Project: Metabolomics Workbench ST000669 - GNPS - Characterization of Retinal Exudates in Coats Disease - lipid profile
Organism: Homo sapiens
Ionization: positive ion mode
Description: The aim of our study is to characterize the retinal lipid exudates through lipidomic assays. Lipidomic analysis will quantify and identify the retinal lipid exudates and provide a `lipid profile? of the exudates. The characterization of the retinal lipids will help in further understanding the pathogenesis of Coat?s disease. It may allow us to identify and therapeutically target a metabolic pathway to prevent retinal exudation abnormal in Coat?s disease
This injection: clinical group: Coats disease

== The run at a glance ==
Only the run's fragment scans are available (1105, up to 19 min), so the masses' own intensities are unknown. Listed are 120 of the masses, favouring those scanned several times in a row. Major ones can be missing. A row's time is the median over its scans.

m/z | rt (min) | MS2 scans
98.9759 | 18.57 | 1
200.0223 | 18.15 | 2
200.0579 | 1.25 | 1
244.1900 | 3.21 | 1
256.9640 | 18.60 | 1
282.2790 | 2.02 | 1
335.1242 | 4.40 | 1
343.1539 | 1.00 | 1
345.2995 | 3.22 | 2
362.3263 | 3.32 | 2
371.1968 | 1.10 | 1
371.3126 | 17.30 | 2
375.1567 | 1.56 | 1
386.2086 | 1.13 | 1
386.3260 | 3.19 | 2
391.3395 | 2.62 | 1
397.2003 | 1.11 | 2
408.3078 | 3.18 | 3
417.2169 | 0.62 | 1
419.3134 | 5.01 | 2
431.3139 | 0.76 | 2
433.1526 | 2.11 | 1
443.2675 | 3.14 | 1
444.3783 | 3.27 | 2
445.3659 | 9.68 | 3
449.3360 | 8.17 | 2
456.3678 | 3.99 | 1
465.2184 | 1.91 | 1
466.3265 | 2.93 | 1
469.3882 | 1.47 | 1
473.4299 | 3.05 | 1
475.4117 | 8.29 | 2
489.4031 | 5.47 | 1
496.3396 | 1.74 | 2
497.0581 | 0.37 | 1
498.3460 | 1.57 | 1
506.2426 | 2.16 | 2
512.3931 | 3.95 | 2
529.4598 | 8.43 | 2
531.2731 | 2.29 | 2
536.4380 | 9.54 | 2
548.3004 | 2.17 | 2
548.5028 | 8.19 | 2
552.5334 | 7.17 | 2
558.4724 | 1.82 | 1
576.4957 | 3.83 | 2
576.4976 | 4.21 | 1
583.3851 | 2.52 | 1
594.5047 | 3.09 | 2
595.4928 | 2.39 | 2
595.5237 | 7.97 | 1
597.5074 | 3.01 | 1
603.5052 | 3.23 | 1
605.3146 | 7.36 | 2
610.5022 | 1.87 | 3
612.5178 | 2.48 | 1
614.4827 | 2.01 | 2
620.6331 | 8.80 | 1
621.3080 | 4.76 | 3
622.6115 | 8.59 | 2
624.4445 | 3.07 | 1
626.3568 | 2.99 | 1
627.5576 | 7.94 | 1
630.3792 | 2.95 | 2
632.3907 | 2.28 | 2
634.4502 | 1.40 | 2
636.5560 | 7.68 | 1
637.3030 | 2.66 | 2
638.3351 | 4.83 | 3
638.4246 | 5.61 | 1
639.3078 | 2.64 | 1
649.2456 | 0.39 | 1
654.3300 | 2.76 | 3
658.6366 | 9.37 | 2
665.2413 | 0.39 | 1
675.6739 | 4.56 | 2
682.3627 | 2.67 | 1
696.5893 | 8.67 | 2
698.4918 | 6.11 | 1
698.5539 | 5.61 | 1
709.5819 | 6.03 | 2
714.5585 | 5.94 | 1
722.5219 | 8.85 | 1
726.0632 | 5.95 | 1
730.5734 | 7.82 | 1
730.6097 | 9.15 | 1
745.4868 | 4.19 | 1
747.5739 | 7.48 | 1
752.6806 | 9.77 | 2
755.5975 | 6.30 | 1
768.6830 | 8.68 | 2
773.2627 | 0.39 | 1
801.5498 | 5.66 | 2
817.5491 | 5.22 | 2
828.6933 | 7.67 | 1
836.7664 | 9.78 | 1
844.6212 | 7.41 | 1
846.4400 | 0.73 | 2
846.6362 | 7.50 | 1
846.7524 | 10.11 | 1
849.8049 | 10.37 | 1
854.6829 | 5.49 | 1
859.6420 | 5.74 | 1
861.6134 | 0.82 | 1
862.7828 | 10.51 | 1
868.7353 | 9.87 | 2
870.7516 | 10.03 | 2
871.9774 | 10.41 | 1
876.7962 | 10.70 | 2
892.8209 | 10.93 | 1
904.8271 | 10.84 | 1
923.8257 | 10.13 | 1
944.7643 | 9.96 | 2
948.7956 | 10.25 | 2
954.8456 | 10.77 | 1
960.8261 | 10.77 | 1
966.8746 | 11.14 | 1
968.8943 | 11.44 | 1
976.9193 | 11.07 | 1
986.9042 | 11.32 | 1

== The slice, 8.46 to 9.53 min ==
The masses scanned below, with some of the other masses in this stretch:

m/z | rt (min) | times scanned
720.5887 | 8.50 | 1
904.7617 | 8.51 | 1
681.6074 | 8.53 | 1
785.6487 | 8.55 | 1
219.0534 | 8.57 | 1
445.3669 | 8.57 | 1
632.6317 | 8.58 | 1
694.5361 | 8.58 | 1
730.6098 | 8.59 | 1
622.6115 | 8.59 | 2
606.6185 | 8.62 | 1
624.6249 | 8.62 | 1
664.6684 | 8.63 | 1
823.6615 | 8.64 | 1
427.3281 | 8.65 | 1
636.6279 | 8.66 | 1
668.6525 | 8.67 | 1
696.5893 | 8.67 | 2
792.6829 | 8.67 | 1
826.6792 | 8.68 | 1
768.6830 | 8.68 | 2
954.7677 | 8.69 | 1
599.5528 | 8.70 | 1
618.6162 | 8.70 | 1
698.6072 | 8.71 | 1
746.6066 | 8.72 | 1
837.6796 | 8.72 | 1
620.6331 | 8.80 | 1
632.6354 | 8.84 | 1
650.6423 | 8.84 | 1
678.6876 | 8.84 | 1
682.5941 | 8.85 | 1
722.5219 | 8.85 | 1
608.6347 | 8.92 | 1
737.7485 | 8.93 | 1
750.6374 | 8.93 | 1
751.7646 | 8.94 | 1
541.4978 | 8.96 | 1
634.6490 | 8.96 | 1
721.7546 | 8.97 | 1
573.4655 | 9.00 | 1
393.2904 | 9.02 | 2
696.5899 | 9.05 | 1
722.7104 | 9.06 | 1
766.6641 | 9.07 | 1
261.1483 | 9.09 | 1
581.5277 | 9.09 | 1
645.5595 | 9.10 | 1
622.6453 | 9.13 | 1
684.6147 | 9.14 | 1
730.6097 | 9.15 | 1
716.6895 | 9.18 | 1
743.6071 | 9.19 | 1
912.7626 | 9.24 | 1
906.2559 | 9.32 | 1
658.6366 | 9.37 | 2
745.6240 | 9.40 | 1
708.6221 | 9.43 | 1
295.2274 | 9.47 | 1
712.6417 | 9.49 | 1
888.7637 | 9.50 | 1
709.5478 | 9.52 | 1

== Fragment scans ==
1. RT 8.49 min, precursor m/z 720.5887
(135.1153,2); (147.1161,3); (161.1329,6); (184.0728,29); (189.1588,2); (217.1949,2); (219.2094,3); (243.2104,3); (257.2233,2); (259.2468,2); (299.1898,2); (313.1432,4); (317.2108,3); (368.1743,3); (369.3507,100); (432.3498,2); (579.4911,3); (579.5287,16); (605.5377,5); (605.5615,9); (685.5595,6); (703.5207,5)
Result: Tentatively CCCCCC(O)C=CC1C(=O)C=CC1CC=CCCCC(=O)OC1CCC2(C)C(=CCC3C2CCC2(C)C(C(C)CCCC(C)C)CCC32)C1 (C47H74O4, [M+NH4]+). Class: Steroids and steroid derivatives.
Ranked candidates for C47H74O4 [M+NH4]+: CCCCCC(O)C=CC1C(=O)C=CC1CC=CCCCC(=O)OC1CCC2(C)C(=CCC3C2CCC2(C)C(C(C)CCCC(C)C)CCC32)C1: 0.67; something else: 0.33
Assigned peaks: 161.1329 C12H17+; 313.1432 C19H21O4+; 369.3507 C27H45+; 605.5615 C43H73O+; 685.5595 C47H73O3+ (loss of H2O + NH3)

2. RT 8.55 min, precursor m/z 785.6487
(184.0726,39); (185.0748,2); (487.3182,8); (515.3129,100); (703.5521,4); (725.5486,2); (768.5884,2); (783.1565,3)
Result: Ion formula C45H90N2O6P+; adduct and structure open.

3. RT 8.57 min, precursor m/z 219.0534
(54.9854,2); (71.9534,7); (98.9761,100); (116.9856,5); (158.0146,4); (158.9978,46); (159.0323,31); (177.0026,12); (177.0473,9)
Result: Likely metal adduct ion.

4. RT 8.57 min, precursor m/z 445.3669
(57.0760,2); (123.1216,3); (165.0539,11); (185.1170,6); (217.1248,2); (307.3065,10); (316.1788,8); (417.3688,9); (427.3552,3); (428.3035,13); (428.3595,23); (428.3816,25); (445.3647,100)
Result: Tentative composition C29H49O3+. This spectrum alone may not be enough to confirm it.

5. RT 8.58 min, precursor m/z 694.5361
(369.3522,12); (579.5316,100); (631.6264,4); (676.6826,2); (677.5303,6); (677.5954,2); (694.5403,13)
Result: Ion formula C37H77NO8P+; adduct and structure open.

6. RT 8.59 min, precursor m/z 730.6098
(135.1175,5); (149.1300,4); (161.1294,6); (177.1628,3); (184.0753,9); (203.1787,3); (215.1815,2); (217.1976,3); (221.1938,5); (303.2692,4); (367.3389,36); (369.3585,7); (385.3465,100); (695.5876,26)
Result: Probably CE 22:6;O, C49H76O3, as [M+NH4]+.
Assigned peaks: 135.1175 C10H15+; 184.0753 C12H10NO+; 367.3389 C27H43+; 385.3465 C27H45O+

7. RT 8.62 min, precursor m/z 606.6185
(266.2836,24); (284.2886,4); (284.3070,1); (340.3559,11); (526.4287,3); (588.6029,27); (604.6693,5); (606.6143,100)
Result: Tentative composition C40H80NO2+. This ion alone may not settle the call.

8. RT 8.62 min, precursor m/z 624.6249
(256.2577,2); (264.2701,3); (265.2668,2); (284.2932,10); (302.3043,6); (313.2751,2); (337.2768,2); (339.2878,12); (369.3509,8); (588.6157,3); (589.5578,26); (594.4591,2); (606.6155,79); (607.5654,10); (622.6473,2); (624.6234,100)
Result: Tentatively the lipid Cer 40:0;O2 (C40H81NO3, [M+H]+).
Assigned peaks: 284.2932 C18H38NO+; 302.3043 C18H40NO2+; 339.2878 C21H39O3+; 606.6155 C40H80NO2+ (loss of H2O); 624.6234 precursor

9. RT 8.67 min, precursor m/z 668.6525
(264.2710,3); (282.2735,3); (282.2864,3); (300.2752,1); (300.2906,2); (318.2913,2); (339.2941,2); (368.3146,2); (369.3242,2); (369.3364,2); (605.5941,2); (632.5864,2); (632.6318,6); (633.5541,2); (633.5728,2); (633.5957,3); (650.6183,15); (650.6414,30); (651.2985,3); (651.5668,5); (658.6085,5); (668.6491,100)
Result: Probably Cer 42:0;O3, C42H85NO4, as [M+H]+.
Assigned peaks: 264.2710 C18H34N+; 300.2906 C18H38NO2+; 369.3364 C23H45O3+; 632.6318 C42H82NO2+ (loss of 2 H2O); 650.6414 C42H84NO3+ (loss of H2O); 668.6491 precursor

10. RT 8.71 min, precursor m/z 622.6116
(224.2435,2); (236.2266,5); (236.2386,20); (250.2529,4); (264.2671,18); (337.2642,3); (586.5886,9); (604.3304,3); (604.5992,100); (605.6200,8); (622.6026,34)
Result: Tentatively the lipid Cer 40:1;O2 (C40H79NO3, [M+H]+).
Assigned peaks: 236.2386 C16H30N+; 250.2529 C17H32N+; 264.2671 C18H34N+; 586.5886 C40H76NO+ (loss of 2 H2O); 604.5992 C40H78NO2+ (loss of H2O)

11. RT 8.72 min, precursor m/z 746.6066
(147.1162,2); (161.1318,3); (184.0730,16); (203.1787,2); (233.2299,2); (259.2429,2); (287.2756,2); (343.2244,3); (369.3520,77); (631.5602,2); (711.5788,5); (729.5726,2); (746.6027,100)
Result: Probably CE 22:6;O2, C49H76O4, as [M+NH4]+.
Assigned peaks: 369.3520 C27H45+; 746.6027 precursor

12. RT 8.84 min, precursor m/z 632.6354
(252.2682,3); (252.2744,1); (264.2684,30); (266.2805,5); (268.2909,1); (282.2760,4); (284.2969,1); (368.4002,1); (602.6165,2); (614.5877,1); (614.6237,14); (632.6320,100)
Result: Tentatively the lipid Cer 42:1;O2 (C42H83NO3, [M+H-H2O]+).
Assigned peaks: 252.2682 C17H34N+; 264.2684 C18H34N+; 614.6237 C42H80NO+ (loss of H2O); 632.6320 precursor

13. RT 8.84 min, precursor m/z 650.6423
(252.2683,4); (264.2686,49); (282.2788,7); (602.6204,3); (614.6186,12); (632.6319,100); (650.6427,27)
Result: Appears at about the same time as scan 12, and together they fit one molecule, C42H83NO3, as [M+H-H2O]+ there and [M+H]+ here. [M+H]+ of Cer 18:1;O2/24:0, C42H83NO3 (rule-based lipid annotation). Double-bond positions are not determined.
Assigned peaks: 252.2683 C17H34N+; 264.2686 C18H34N+; 282.2788 C18H36NO+; 614.6186 C42H80NO+ (loss of 2 H2O); 632.6319 C42H82NO2+ (loss of H2O); 650.6427 precursor

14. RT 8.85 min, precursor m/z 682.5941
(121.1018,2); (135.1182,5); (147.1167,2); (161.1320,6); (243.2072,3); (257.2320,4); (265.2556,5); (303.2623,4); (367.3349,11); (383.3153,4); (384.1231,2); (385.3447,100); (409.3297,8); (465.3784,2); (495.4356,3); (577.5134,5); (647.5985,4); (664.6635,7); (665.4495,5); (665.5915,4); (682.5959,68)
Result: Tentative composition C41H80NO6+. Some main peaks are unassigned, so the spectrum may be mixed.

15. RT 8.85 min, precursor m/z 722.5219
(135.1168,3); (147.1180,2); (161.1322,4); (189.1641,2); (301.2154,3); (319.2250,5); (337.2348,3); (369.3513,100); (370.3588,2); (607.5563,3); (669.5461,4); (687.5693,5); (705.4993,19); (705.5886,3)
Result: Formula candidates: C47H68N3O3+, score 0.25. Mass differences fit NH3 to 705.4993.

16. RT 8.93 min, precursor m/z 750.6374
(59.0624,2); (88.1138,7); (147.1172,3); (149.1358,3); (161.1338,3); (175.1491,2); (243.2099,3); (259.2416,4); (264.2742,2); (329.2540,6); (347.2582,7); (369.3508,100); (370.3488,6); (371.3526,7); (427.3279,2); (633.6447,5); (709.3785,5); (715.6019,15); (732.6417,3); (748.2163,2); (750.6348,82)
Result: Formula candidates: C49H84NO4+, score 0.51. Under C49H84NO4+: peaks explained: 715.6019 C49H79O3+, 370.3488 C26H44N+, 369.3508 C27H45+, 347.2582 C22H35O3+, 259.2416 C19H31+. Mass differences fit H2O + NH3 to 715.6019.

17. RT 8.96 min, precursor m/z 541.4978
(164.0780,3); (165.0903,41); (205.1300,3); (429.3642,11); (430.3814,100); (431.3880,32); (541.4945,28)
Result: Formula candidates: C37H65O2+, score 0.66. Top candidate: [M+H]+ of C37H64O2. Under C37H65O2+: assigned ions: 431.3880 C29H51O2+, 165.0903 C10H13O2+.

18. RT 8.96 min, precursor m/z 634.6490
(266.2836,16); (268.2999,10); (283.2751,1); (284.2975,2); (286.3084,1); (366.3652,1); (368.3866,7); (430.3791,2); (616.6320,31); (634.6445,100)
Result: Ion formula C42H84NO2+; adduct and structure open.
Assigned peaks: 266.2836 C18H36N+; 268.2999 C18H38N+; 284.2975 C18H38NO+; 286.3084 C18H40NO+; 368.3866 C24H50NO+; 634.6445 precursor

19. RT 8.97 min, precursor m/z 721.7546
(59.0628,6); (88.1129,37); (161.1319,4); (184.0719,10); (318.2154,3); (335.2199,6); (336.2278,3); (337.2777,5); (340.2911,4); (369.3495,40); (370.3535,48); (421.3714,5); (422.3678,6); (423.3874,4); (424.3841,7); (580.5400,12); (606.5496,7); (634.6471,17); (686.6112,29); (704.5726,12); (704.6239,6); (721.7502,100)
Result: Formula candidates: C47H97N2O2+, score 0.16. Fragments with one fitting formula: 88.1129 C5H14N+.

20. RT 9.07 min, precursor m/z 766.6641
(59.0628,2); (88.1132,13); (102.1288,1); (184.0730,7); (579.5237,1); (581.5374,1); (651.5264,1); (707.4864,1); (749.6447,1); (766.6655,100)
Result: Fragments with one fitting formula: 102.1288 C6H16N+, 88.1132 C5H14N+.

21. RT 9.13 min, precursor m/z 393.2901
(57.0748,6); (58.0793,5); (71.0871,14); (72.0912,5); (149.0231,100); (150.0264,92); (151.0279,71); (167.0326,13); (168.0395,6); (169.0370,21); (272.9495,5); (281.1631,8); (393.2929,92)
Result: Fragments with one fitting formula: 168.0395 C6H6N3O3+, 71.0871 C5H11+.

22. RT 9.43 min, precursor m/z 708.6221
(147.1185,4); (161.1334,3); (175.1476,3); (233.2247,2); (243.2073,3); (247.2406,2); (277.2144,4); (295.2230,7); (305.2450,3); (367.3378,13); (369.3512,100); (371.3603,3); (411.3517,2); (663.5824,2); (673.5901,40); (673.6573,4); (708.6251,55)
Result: C47H82NO3+; most likely C47H78O3 as [M+NH4]+. No structure assigned.
Assigned peaks: 367.3378 C27H43+; 369.3512 C27H45+; 673.5901 C47H77O2+ (loss of H2O + NH3); 708.6251 precursor

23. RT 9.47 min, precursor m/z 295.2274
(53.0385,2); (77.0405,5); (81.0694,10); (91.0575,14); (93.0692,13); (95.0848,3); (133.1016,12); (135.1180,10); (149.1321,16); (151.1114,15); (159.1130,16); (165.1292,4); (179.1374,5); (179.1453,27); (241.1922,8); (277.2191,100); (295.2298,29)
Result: Ion formula C18H31O3+; adduct and structure open.
Assigned peaks: 81.0694 C6H9+; 93.0692 C7H9+; 133.1016 C10H13+; 135.1180 C10H15+; 149.1321 C11H17+; 151.1114 C10H15O+; 277.2191 C18H29O2+ (loss of H2O); 295.2298 precursor

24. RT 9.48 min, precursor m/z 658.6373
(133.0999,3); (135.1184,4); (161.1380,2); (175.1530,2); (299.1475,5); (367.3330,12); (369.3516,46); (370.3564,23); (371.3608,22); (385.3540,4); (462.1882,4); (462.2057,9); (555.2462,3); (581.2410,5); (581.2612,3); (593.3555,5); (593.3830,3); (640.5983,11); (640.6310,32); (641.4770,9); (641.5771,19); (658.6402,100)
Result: Mass differences fit H2O to 640.6310. Fragments with one fitting formula: 135.1184 C10H15+.

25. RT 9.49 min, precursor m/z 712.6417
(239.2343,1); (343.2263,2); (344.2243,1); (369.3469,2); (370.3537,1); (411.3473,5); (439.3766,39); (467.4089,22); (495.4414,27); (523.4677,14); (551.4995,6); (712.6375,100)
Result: Level 3: TG 40:0 | C43H82O6 | [M+NH4]+.
Assigned peaks: 411.3473 C25H47O4+; 439.3766 C27H51O4+; 467.4089 C29H55O4+; 495.4414 C31H59O4+; 551.4995 C35H67O4+; 712.6375 precursor

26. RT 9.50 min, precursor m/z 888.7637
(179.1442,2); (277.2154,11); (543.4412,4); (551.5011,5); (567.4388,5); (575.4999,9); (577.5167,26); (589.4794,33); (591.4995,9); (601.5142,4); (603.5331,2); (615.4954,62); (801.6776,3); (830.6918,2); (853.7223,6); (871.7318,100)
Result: C55H102NO7+; most likely C55H98O7 as [M+NH4]+. No structure assigned. Class: Glycerolipids.
Assigned peaks: 277.2154 C18H29O2+; 543.4412 C35H59O4+; 551.5011 C35H67O4+; 575.4999 C37H67O4+; 577.5167 C37H69O4+; 589.4794 C37H65O5+; 591.4995 C37H67O5+; 615.4954 C39H67O5+; 853.7223 C55H97O6+ (loss of H2O + NH3); 871.7318 C55H99O7+ (loss of NH3)

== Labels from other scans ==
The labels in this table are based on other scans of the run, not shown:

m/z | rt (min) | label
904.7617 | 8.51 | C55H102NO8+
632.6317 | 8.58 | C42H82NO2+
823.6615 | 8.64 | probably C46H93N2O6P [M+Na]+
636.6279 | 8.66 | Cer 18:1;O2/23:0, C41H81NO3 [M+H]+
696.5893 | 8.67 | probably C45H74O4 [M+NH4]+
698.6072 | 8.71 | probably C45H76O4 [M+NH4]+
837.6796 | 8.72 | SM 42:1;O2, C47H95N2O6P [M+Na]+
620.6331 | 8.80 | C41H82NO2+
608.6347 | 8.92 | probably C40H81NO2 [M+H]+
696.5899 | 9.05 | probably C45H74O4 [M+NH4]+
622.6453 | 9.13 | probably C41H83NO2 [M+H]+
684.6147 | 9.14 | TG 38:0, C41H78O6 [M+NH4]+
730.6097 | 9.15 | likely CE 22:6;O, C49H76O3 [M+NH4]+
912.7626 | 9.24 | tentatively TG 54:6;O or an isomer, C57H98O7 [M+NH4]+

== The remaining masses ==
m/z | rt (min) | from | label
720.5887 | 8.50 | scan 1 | tentatively CCCCCC(O)C=CC1C(=O)C=CC1CC=CCCCC(=O)OC1CCC2(C)C(=CCC3C2CCC2(C)C(C(C)CCCC(C)C)CCC32)C1, C47H74O4 [M+NH4]+
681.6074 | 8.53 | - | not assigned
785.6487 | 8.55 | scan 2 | probably C45H90N2O6P+
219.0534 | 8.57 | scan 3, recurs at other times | probably a metal adduct ion (perhaps background, or a peak's tail)
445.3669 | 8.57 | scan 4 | tentatively C29H49O3+
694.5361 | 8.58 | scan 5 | probably C37H77NO8P+
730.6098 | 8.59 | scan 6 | likely CE 22:6;O, C49H76O3 [M+NH4]+
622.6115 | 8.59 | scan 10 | tentatively Cer 40:1;O2, C40H79NO3 [M+H]+
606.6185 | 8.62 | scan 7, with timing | probably [M+H-H2O]+ of the molecule that gives 624.6249 (tentatively Cer 40:0;O2)
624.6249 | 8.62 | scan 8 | tentatively Cer 40:0;O2, C40H81NO3 [M+H]+
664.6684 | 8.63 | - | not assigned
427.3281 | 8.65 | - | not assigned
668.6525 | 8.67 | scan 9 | likely Cer 42:0;O3, C42H85NO4 [M+H]+
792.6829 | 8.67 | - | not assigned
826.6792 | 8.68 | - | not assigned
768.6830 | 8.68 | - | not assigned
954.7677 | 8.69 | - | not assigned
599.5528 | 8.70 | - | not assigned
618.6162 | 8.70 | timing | probably [M+H-H2O]+ of the molecule that gives 636.6279 (Cer 18:1;O2/23:0)
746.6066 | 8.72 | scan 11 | likely CE 22:6;O2, C49H76O4 [M+NH4]+
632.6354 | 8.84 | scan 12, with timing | probably [M+H-H2O]+ of the molecule that gives 650.6423 (Cer 18:1;O2/24:0)
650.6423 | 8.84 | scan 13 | Cer 18:1;O2/24:0, C42H83NO3 [M+H]+
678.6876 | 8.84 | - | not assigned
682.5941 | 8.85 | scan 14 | tentatively C41H80NO6+ (the spectrum may be mixed)
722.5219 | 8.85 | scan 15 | not assigned
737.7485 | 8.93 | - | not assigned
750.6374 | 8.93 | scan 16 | not assigned
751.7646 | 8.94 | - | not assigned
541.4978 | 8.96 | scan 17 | not assigned
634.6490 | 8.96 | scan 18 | C42H84NO2+
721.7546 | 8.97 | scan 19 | not assigned
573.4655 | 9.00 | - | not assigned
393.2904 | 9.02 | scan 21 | not assigned
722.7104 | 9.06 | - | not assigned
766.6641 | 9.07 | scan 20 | not assigned
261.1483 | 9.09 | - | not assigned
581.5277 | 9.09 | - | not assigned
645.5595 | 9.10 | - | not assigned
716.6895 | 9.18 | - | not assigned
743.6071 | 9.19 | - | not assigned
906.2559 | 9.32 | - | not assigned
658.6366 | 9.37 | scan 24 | not assigned
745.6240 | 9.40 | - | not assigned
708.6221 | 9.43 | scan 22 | probably C47H78O3 [M+NH4]+
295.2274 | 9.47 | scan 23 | C18H31O3+
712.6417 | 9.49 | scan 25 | TG 40:0, C43H82O6 [M+NH4]+
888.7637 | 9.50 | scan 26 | probably C55H98O7 [M+NH4]+
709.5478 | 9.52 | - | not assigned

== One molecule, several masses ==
- At 8.62 min, 2 masses probably come from one molecule, tentatively Cer 40:0;O2 (C40H81NO3): 624.6249 [M+H]+ and 606.6185 [M+H-H2O]+.
- At 8.66 min, 2 masses probably come from one molecule, Cer 18:1;O2/23:0 (C41H81NO3): 636.6279 [M+H]+ and 618.6162 [M+H-H2O]+.
- At 8.84 min, 2 masses probably come from one molecule, Cer 18:1;O2/24:0 (C42H83NO3): 650.6423 [M+H]+ and 632.6354 [M+H-H2O]+.